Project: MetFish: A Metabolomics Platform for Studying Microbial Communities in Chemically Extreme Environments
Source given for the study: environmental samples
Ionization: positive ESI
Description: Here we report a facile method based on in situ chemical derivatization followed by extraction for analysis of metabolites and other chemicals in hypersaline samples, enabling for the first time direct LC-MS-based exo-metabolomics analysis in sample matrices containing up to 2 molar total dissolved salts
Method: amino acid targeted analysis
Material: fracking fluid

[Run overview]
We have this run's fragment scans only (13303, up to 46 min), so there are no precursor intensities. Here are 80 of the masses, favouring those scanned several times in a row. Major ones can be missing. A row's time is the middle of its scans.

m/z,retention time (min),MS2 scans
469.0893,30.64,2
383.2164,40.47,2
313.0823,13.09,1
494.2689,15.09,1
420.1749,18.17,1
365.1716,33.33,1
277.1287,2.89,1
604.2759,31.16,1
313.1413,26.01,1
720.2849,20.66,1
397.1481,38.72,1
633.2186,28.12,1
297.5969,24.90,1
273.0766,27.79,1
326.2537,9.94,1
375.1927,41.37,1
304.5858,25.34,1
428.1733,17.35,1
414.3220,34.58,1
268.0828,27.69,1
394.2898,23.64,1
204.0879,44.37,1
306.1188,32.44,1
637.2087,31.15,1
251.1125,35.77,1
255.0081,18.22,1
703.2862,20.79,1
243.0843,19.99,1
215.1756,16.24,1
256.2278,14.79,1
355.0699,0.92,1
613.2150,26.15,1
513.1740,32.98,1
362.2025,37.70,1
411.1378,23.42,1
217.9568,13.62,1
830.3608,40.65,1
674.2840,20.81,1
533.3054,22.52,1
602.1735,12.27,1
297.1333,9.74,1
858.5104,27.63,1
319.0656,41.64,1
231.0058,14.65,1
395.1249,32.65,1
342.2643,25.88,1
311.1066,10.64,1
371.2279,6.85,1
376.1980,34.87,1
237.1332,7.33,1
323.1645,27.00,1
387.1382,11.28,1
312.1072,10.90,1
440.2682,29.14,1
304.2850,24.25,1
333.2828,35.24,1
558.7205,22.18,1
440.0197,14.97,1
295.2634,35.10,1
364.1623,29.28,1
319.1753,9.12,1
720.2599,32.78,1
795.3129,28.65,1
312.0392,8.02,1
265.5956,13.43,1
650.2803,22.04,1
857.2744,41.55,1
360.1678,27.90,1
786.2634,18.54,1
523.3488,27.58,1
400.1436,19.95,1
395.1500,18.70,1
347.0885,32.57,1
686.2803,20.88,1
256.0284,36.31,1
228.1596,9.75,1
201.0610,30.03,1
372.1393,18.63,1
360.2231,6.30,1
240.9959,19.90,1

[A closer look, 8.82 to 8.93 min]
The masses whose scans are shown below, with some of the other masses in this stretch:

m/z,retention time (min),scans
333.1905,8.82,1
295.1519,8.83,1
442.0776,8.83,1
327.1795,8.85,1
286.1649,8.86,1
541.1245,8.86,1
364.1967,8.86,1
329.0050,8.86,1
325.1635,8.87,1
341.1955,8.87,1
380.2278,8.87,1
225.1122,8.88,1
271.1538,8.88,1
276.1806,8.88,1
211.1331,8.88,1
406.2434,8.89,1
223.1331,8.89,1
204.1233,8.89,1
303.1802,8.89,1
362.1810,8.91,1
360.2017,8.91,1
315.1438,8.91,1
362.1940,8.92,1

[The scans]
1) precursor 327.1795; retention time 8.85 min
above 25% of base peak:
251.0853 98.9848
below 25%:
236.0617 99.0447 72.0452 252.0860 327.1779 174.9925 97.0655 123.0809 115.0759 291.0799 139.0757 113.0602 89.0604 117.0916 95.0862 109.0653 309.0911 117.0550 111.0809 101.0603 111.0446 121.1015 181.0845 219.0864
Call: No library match. No confident formula. By mass alone: 123.0809 C8H11O+, 115.0759 C6H11O2+, 99.0447 C5H7O2+, 97.0655 C6H9O+, 72.0452 C3H6NO+.

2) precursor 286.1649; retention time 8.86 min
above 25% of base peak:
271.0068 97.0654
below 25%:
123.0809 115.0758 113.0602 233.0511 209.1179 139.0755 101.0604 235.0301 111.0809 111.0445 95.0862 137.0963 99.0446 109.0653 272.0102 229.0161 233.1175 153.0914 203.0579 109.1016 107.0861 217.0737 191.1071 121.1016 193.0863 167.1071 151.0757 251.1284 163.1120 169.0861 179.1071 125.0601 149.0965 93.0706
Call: Likely formula C14H20O5 ([M+NH4]+, ion C14H24NO5+).

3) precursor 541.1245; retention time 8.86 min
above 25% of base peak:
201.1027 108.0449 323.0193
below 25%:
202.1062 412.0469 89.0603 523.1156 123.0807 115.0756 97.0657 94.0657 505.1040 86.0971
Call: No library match. Formula candidates: C29H21N2O9+, score 0.24. By mass alone: 108.0449 C6H6NO+, 89.0603 C4H9O2+.

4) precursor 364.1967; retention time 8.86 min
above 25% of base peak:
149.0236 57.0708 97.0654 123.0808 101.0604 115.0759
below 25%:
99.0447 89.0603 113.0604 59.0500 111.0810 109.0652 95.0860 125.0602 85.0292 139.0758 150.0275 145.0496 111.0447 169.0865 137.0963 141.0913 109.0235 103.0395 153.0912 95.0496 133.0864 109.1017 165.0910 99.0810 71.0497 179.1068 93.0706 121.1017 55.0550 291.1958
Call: Likely formula C16H26O8 ([M+NH4]+, ion C16H30NO8+).

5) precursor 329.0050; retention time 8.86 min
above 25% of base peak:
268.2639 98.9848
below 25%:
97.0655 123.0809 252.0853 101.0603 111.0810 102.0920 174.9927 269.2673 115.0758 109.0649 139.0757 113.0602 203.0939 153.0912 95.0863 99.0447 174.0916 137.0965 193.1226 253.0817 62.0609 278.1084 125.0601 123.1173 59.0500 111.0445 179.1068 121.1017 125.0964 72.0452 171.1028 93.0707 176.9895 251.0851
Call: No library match. No confident formula. By mass alone: 123.0809 C8H11O+, 111.0810 C7H11O+, 102.0920 C5H12NO+, 101.0603 C5H9O2+, 97.0655 C6H9O+.

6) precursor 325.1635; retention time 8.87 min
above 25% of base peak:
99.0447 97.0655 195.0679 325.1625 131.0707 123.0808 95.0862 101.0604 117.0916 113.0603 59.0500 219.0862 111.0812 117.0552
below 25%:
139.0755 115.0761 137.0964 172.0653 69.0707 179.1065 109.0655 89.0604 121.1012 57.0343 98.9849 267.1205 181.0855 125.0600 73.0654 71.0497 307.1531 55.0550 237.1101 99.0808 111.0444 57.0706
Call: Best ion formula, uncertain: C15H26NaO6+. Another ion of the same compound would help confirm this.

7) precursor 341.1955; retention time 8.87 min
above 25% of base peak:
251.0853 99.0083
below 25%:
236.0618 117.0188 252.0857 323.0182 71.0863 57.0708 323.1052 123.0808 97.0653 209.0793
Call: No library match. No confident formula. By mass alone: 99.0083 C4H3O3+, 71.0863 C5H11+.

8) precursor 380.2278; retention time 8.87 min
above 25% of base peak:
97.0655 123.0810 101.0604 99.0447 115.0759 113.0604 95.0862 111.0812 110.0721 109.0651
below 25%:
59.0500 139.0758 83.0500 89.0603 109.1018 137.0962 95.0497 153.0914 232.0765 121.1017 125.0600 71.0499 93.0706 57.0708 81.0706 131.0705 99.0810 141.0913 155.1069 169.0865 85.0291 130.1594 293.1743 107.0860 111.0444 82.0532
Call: Likely formula C17H30O8 ([M+NH4]+, ion C17H34NO8+).

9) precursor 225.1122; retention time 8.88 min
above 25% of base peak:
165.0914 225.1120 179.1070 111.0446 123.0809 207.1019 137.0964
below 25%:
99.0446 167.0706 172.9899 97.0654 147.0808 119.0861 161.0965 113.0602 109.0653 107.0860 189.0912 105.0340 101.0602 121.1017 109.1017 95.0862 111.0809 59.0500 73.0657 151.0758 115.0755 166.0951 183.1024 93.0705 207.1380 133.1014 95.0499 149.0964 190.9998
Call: Composition C12H17O4+; not identified further.

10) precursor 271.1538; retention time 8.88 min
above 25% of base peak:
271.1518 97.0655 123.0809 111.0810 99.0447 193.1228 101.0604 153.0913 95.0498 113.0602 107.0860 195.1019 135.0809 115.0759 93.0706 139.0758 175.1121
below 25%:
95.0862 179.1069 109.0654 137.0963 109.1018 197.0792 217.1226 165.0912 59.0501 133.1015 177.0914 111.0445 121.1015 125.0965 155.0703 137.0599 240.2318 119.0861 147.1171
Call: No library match. Formula candidates: C14H23O5+, score 0.83. Losses from the precursor: 3 H2O to 217.1226, C6H10O4 to 125.0965, C6H10O5 to 109.1018. By mass alone: 123.0809 C8H11O+, 111.0810 C7H11O+, 101.0604 C5H9O2+, 99.0447 C5H7O2+, 97.0655 C6H9O+.

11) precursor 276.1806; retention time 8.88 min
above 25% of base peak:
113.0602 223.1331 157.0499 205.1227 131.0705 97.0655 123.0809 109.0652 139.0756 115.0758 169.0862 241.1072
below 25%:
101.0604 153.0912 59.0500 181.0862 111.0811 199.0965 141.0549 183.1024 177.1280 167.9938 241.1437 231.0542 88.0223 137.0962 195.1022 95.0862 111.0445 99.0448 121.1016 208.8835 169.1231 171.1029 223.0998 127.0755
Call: Likely formula C13H22O5 ([M+NH4]+, ion C13H26NO5+).

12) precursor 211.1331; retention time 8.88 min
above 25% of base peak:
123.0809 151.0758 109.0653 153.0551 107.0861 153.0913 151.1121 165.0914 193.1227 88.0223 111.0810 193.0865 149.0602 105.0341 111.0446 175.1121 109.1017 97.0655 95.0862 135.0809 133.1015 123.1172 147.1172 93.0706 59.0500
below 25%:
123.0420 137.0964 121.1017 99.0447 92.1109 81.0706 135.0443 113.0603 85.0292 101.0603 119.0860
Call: Composition C12H19O3+; not identified further.

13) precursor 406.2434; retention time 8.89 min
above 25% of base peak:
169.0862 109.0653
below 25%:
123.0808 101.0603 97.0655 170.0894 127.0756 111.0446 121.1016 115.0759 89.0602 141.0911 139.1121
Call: Likely formula C19H32O8 ([M+NH4]+, ion C19H36NO8+).

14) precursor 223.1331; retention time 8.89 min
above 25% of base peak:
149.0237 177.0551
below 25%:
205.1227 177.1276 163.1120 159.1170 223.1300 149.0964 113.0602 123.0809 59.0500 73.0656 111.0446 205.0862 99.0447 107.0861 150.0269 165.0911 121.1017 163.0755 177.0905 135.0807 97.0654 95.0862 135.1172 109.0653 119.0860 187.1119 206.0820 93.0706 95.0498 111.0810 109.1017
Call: Likely formula C13H18O3 ([M+H]+, ion C13H19O3+). Some main peaks are unassigned, so the spectrum may be mixed.

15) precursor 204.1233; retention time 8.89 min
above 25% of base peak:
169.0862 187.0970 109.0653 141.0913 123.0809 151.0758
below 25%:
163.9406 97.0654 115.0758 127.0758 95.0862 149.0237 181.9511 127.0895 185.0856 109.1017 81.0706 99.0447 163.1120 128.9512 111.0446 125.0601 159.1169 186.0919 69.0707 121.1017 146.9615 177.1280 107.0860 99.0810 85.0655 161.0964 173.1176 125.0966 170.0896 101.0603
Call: Composition C9H18NO4+; not identified further.

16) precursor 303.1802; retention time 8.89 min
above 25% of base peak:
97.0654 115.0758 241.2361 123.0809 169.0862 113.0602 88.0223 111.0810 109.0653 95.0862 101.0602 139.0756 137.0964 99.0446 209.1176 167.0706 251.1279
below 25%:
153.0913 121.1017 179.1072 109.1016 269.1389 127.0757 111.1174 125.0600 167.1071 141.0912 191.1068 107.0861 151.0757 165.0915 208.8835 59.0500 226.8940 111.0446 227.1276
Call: Best ion formula, uncertain: C15H27O6+.

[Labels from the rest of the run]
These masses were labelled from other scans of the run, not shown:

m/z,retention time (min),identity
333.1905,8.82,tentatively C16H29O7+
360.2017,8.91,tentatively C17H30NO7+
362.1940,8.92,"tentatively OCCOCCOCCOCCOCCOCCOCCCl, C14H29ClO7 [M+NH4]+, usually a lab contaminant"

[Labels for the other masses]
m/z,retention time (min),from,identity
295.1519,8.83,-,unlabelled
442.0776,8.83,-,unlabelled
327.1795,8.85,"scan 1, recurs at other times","unlabelled (perhaps background, or a peak's tail)"
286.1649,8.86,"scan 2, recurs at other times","probably C14H20O5 [M+NH4]+ (perhaps background, or a peak's tail)"
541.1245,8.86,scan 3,unlabelled
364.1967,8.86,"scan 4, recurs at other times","probably C16H26O8 [M+NH4]+ (perhaps background, or a peak's tail)"
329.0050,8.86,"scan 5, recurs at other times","unlabelled (perhaps background, or a peak's tail)"
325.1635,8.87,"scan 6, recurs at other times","tentatively C15H26NaO6+ (perhaps background, or a peak's tail)"
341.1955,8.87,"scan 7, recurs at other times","unlabelled (perhaps background, or a peak's tail)"
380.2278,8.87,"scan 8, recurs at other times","probably C17H30O8 [M+NH4]+ (perhaps background, or a peak's tail)"
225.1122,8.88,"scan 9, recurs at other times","C12H17O4+ (perhaps background, or a peak's tail)"
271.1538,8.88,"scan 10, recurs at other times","unlabelled (perhaps background, or a peak's tail)"
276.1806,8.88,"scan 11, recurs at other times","probably C13H22O5 [M+NH4]+ (perhaps background, or a peak's tail)"
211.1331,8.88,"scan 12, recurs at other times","C12H19O3+ (perhaps background, or a peak's tail)"
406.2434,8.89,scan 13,probably C19H32O8 [M+NH4]+
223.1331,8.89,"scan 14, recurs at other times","probably C13H18O3 [M+H]+ (the spectrum may be mixed) (perhaps background, or a peak's tail)"
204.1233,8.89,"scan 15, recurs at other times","C9H18NO4+ (perhaps background, or a peak's tail)"
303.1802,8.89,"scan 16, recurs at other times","tentatively C15H27O6+ (perhaps background, or a peak's tail)"
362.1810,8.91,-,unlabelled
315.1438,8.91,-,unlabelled